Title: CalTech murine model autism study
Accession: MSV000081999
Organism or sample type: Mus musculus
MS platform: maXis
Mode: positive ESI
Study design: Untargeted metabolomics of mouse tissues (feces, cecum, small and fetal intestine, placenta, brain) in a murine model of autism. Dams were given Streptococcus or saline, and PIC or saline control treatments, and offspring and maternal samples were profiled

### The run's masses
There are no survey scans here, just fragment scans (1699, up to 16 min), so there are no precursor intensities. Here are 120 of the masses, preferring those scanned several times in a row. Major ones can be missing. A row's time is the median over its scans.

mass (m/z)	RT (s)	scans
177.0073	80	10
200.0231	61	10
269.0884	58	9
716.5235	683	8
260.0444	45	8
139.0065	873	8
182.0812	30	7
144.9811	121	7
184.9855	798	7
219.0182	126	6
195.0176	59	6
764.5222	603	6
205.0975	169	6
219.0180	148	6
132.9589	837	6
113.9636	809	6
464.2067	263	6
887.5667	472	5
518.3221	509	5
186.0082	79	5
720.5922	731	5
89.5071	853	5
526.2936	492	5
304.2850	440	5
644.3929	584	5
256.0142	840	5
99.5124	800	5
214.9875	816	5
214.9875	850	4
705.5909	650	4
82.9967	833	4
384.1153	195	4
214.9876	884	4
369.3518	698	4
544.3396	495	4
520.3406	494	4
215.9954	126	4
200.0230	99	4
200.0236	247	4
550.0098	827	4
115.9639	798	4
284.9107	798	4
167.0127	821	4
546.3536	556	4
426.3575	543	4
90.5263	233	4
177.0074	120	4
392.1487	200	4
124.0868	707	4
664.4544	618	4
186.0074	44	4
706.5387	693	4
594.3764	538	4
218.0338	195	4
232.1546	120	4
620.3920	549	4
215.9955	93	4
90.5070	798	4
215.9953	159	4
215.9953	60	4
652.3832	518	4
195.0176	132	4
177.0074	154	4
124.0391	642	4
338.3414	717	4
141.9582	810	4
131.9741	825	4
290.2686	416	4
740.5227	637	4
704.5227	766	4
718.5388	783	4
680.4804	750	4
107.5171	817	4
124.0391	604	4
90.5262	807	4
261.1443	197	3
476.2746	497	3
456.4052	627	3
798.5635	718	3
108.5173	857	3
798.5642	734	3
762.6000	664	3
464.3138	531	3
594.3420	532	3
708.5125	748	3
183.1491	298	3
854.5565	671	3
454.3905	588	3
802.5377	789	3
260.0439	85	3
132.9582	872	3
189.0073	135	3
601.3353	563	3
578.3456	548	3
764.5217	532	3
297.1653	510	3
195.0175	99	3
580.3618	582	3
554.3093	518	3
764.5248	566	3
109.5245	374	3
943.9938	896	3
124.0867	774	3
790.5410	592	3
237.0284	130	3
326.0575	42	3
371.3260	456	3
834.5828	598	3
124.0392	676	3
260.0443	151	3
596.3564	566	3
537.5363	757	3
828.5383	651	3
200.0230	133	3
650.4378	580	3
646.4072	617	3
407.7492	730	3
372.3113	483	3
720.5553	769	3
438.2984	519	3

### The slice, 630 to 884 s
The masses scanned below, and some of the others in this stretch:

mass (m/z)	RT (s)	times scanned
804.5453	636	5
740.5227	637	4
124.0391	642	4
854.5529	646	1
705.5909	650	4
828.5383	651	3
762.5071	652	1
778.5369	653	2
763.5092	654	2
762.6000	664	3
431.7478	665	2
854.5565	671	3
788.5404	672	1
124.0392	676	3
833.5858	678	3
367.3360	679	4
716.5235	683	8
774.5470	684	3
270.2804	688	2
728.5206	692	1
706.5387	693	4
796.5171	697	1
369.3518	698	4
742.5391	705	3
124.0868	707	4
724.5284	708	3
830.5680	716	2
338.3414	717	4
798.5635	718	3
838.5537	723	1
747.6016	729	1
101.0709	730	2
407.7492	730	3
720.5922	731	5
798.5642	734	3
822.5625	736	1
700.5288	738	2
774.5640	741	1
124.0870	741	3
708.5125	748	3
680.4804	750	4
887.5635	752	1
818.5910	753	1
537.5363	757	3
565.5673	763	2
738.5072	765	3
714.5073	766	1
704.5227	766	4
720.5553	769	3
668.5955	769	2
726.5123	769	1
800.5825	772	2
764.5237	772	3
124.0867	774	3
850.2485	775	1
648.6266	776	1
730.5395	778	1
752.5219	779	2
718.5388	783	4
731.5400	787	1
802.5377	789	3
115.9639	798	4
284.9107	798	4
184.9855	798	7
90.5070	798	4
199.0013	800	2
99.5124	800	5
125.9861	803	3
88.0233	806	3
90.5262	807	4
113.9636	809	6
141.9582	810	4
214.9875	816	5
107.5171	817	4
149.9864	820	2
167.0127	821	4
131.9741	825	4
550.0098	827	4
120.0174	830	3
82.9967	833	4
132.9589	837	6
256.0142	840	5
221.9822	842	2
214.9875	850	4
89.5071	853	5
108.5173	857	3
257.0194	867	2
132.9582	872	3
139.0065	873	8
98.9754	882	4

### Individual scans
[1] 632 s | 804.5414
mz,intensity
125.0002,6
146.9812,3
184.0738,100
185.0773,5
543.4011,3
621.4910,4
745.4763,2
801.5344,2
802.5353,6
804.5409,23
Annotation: Ion formula probably C44H78NNaO8P+. The selected precursor is its M+2 isotope peak.

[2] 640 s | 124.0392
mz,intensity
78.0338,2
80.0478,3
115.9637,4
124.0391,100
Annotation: Ion formula probably C6H6NO2+. A better scan would help confirm this.

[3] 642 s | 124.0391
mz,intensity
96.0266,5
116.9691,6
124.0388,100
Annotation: Ion formula probably C6H6NO2+. A better scan would help confirm this.

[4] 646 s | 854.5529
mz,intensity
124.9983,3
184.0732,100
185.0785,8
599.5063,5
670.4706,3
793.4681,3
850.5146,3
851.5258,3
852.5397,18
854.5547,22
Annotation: Ion formula probably C46H81NO11P+.
Peak assignments: 184.0732 = C5H15NO4P+; 599.5063 = C39H67O4+; 854.5547 = C46H81NO11P+ precursor

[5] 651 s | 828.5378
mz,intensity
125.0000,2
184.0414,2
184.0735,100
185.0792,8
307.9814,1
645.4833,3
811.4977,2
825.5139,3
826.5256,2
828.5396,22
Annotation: Ion formula probably C44H79NO11P+. Class: Glycerophospholipids.
Peak assignments: 184.0735 = C5H15NO4P+; 828.5396 = C44H79NO11P+ precursor

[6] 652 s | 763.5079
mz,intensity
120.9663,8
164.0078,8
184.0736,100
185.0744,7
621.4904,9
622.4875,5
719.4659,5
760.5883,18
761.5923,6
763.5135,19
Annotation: Composition C43H73NO8P+; not identified further. Class: Glycerophospholipids. The selected precursor is its M+1 isotope peak.

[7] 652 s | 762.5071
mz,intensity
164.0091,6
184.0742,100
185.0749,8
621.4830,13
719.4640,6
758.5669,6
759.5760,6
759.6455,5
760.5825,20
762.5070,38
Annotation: Composition C43H73NO8P+; not identified further. Class: Glycerophospholipids.
Peak assignments: 164.0091 = C4H7NO4P+; 719.4640 = C41H68O8P+ (C2H5N lost); 762.5070 = C43H73NO8P+ precursor

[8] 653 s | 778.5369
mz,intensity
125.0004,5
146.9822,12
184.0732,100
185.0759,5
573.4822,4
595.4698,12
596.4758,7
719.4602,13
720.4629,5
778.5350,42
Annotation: [M+H]+ of PC 36:6, C44H76NO8P.
Peak assignments: 125.0004 = C2H6O4P+; 184.0732 = C5H15NO4P+; 719.4602 = C41H68O8P+ (C3H9N lost); 778.5350 = C44H77NO8P+ precursor

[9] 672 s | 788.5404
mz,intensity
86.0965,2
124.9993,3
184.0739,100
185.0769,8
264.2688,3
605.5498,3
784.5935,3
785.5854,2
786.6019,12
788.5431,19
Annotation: Likely the lipid PS 36:2 (C42H78NO10P, [M+H]+).

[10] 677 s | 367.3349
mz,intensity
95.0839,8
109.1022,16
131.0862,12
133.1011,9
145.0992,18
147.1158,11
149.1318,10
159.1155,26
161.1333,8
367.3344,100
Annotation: Composition C27H43+; not identified further. Class: Steroids and steroid derivatives.
Chance of each structure: 7alpha-Hydroxycholesterol, CC(C)CCCC(C)C1CCC2C3C(O)C=C4CC(O)CCC4(C)C3CCC12C as [M+H-2H2O]+, p=15%; Previtamin D3, CC1=C(C=CC2=CCCC3(C)C2CCC3C(C)CCCC(C)C)CC(O)CC1 as [M+H-H2O]+, p=5%; 4beta-hydroxy-cholesterol (LMST01010014), CC(C)CCCC(C)C1CCC2C3CC=C4C(O)C(O)CCC4(C)C3CCC12C as [M+H-2H2O]+, p=5%; other, p=75%
Peak assignments: 109.1022 = C8H13+; 131.0862 = C10H11+; 133.1011 = C10H13+; 147.1158 = C11H15+; 149.1318 = C11H17+; 159.1155 = C12H15+; 161.1333 = C12H17+; 367.3344 = C27H43+ precursor

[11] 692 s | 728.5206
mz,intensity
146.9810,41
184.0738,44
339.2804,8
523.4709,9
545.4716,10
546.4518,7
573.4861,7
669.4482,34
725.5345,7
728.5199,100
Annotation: Composition C38H76NNaO8P+; not identified further. Class: Glycerophospholipids. This ion alone may not settle the call.
Peak assignments: 146.9810 = C2H5NaO4P+; 669.4482 = C35H67NaO8P+ (C3H9N lost); 728.5199 = C38H76NNaO8P+ precursor

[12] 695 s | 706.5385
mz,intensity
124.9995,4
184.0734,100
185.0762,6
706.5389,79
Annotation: C38H77NO8P+; most likely C38H76NO8P as [M+H]+. No structure assigned. Class: Glycerophospholipids.
Peak assignments: 124.9995 = C2H6O4P+; 184.0734 = C5H15NO4P+; 706.5389 = C38H77NO8P+ precursor

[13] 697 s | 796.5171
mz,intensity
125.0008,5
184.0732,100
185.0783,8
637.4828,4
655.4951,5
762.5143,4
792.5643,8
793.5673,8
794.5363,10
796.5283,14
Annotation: Composition C43H75NO10P+; not identified further. Class: Glycerophospholipids.
Peak assignments: 125.0008 = C2H6O4P+; 184.0732 = C5H15NO4P+; 655.4951 = C41H67O6+

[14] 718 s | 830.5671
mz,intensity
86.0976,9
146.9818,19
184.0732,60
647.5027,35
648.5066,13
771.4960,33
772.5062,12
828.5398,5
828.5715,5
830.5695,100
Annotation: Composition C46H82NNaO8P+; not identified further. Class: Glycerophospholipids.
Peak assignments: 146.9818 = C2H5NaO4P+; 771.4960 = C43H73NaO8P+ (C3H9N lost); 830.5695 = C46H82NNaO8P+ precursor

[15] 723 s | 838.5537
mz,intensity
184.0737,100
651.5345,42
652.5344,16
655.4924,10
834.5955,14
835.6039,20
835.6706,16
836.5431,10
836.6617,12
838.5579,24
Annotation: Likely the lipid PC 38:6;O2 (C46H80NO10P, [M+H]+).
Peak assignments: 184.0737 = C5H15NO4P+; 838.5579 = C46H81NO10P+ precursor

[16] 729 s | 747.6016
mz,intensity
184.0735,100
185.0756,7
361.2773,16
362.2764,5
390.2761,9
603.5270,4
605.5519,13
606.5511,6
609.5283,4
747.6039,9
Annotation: Tentative formulas, best first: C41H84N2O7P+, score 0.43. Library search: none.

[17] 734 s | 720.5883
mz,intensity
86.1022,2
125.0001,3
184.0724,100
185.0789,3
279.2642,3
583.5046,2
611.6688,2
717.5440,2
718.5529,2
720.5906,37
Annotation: Lipid: PC O-32:0 (C40H82NO7P, [M+H]+).
Peak assignments: 184.0724 = C5H15NO4P+; 720.5906 = C40H83NO7P+ precursor

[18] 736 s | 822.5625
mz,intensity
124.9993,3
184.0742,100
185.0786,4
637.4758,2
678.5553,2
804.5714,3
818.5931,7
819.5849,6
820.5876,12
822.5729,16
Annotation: C46H81NO9P+; most likely C46H80NO9P as [M+H]+. No structure assigned. Class: Glycerophospholipids.

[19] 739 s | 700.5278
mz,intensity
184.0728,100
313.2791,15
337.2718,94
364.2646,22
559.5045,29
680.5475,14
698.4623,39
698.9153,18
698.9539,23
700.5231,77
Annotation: Ion formula probably C39H75NO7P+. Class: Glycerophospholipids.
Peak assignments: 184.0728 = C5H15NO4P+; 337.2718 = C21H37O3+; 364.2646 = C25H34NO+; 559.5045 = C37H67O3+; 700.5231 = C39H75NO7P+ precursor

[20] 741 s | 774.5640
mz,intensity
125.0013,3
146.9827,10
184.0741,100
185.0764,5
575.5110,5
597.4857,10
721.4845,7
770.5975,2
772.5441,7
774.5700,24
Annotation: C42H81NO9P+; most likely C42H80NO9P as [M+H]+. No structure assigned. Class: Glycerophospholipids.
Peak assignments: 146.9827 = C4H4O4P+; 774.5700 = C42H81NO9P+ precursor

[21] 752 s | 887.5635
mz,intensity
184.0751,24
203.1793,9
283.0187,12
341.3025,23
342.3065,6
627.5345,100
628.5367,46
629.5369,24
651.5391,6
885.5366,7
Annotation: A weak lead: PI 38:4, C47H83O13P, [M+H]+.
Peak assignments: 203.1793 = C15H23+; 283.0187 = C8H12O9P+; 341.3025 = C21H41O3+; 627.5345 = C41H71O4+; 651.5391 = C36H75O9+

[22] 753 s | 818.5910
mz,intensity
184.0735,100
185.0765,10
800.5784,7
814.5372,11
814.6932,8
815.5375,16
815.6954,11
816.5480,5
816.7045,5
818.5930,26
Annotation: Likely the lipid PC 36:2;O2 (C44H84NO10P, [M+H]+).
Peak assignments: 184.0735 = C5H15NO4P+; 800.5784 = C44H83NO9P+ (H2O lost); 818.5930 = C44H85NO10P+ precursor

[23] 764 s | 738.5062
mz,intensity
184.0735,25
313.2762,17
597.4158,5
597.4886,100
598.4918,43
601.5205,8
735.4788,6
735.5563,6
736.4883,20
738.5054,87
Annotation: Composition C41H73NO8P+; not identified further. Class: Glycerophospholipids.
Peak assignments: 184.0735 = C5H15NO4P+; 597.4886 = C39H65O4+; 601.5205 = C39H69O4+; 738.5054 = C41H73NO8P+ precursor

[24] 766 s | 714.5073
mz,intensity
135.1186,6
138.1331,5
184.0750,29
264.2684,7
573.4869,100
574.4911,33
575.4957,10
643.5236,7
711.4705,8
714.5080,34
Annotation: Composition C39H73NO8P+; not identified further. Class: Glycerophospholipids.
Peak assignments: 184.0750 = C12H10NO+; 264.2684 = C18H34N+; 573.4869 = C37H65O4+; 714.5080 = C39H73NO8P+ precursor

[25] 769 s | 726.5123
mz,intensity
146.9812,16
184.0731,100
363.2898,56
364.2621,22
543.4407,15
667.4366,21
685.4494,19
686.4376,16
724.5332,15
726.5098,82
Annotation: A weak lead: PC 32:4, C40H72NO8P, [M+H]+. A better scan would help confirm this.
Peak assignments: 184.0731 = C5H15NO4P+; 363.2898 = C23H39O3+; 543.4407 = C35H59O4+; 667.4366 = C37H64O8P+ (C3H9N lost); 726.5098 = C40H73NO8P+ precursor

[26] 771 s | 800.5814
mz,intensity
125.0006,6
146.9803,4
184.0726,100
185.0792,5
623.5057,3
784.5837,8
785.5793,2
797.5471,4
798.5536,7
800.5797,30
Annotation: Likely the lipid PC 36:3;O (C44H82NO9P, [M+H]+).
Peak assignments: 125.0006 = C2H6O4P+; 184.0726 = C5H15NO4P+; 185.0792 = C9H13O4+; 800.5797 = C44H83NO9P+ precursor

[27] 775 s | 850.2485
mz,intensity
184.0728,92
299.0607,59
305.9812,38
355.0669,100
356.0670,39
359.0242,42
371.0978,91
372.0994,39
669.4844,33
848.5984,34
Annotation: No confident formula. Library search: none.

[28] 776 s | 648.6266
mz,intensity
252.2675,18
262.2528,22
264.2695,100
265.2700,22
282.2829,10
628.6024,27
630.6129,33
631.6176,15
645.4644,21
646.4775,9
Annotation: C42H82NO3+; most likely C42H81NO3 as [M+H]+. No structure assigned. Class: Sphingolipids.
Peak assignments: 252.2675 = C17H34N+; 262.2528 = C18H32N+; 264.2695 = C18H34N+; 630.6129 = C42H80NO2+ (H2O lost)

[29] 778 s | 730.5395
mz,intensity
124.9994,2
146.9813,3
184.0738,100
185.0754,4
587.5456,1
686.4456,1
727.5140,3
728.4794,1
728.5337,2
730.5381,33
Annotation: Composition C40H77NO8P+; not identified further. Class: Glycerophospholipids.

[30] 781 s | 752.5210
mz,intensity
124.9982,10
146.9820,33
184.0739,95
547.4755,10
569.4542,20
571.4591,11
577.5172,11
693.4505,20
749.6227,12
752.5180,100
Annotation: Composition C40H76NNaO8P+; not identified further. Class: Glycerophospholipids. This ion alone may not settle the call.
Peak assignments: 146.9820 = C2H5NaO4P+; 693.4505 = C37H67NaO8P+ (C3H9N lost); 752.5180 = C40H76NNaO8P+ precursor

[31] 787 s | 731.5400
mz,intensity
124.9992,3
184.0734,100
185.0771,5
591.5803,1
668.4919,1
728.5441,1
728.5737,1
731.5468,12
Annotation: Likely the lipid PC 32:2 (C40H76NO8P, [M+H]+). The selected precursor is its M+1 isotope peak.

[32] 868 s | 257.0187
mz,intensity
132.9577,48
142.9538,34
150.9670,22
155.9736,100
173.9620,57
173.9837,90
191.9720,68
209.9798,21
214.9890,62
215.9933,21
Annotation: Reads as inorganic or metal-containing ion.

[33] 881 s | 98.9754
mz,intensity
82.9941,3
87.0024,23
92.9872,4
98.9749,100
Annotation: Ion formula probably H3O4S+. Possibly formed in the source.

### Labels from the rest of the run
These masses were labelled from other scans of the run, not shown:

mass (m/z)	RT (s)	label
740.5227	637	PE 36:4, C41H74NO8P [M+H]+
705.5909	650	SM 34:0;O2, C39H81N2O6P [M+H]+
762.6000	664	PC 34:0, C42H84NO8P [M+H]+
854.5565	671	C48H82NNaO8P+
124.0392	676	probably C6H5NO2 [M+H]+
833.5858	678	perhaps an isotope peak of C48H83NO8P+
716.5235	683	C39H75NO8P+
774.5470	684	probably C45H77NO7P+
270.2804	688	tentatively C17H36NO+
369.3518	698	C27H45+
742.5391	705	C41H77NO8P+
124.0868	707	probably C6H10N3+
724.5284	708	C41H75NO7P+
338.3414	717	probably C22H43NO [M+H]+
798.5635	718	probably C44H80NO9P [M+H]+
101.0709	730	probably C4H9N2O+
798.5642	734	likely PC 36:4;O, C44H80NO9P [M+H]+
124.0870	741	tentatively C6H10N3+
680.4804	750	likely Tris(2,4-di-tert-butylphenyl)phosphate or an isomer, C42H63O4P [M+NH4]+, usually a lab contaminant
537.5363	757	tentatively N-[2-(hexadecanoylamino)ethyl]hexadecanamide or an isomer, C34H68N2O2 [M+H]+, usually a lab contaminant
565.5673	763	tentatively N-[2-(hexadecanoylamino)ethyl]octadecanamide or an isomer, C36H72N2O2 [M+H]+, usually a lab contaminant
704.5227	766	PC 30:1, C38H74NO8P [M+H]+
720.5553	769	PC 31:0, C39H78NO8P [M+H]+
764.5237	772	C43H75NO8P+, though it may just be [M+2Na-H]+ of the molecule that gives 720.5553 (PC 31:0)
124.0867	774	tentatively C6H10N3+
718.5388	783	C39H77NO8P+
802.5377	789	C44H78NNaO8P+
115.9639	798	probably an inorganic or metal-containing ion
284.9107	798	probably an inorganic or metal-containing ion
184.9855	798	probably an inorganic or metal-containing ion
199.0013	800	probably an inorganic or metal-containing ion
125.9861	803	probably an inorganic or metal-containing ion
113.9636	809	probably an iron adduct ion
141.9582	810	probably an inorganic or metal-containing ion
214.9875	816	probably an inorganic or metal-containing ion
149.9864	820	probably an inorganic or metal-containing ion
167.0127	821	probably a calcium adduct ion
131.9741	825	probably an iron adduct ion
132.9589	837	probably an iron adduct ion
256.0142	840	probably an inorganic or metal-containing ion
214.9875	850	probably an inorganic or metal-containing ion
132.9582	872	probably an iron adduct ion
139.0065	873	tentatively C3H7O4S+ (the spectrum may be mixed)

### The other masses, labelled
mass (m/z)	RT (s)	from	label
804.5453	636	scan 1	perhaps an isotope peak of C44H78NNaO8P+
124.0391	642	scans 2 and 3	tentatively C6H6NO2+
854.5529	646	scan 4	tentatively C46H81NO11P+
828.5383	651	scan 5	tentatively C44H79NO11P+
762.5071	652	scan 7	C43H73NO8P+
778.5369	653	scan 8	PC 36:6, C44H76NO8P [M+H]+
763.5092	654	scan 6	perhaps an isotope peak of C43H73NO8P+
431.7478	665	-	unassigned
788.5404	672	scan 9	likely PS 36:2, C42H78NO10P [M+H]+
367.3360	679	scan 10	C27H43+
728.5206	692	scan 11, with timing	probably [M+Na]+ of the molecule that gives 706.5387 (C38H76NO8P)
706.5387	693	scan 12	probably C38H76NO8P [M+H]+
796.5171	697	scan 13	C43H75NO10P+
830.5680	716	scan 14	C46H82NNaO8P+
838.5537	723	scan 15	likely PC 38:6;O2, C46H80NO10P [M+H]+
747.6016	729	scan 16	unassigned
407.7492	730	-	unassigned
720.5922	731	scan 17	PC O-32:0, C40H82NO7P [M+H]+
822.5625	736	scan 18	probably C46H80NO9P [M+H]+
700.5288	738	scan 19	tentatively C39H75NO7P+
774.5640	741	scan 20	probably C42H80NO9P [M+H]+
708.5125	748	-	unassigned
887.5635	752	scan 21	tentatively PI 38:4, C47H83O13P [M+H]+
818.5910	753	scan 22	likely PC 36:2;O2, C44H84NO10P [M+H]+
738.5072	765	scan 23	C41H73NO8P+
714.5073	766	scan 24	C39H73NO8P+
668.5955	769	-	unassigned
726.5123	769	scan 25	tentatively PC 32:4, C40H72NO8P [M+H]+
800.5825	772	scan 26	likely PC 36:3;O, C44H82NO9P [M+H]+
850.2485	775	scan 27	unassigned
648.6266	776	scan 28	probably C42H81NO3 [M+H]+
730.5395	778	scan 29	C40H77NO8P+
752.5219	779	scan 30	probably C40H76NNaO8P+
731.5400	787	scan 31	perhaps an isotope peak of C40H77NO8P+
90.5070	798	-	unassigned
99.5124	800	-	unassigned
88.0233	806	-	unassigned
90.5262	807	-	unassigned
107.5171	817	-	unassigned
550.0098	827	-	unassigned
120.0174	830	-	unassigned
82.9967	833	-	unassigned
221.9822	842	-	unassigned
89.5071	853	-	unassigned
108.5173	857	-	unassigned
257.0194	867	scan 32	probably an inorganic or metal-containing ion
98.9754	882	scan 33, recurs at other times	tentatively H3O4S+ (perhaps background, or a peak's tail)

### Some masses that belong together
- At 693 s, 2 masses probably come from one molecule, C38H76NO8P: 706.5387 [M+H]+ and 728.5206 [M+Na]+.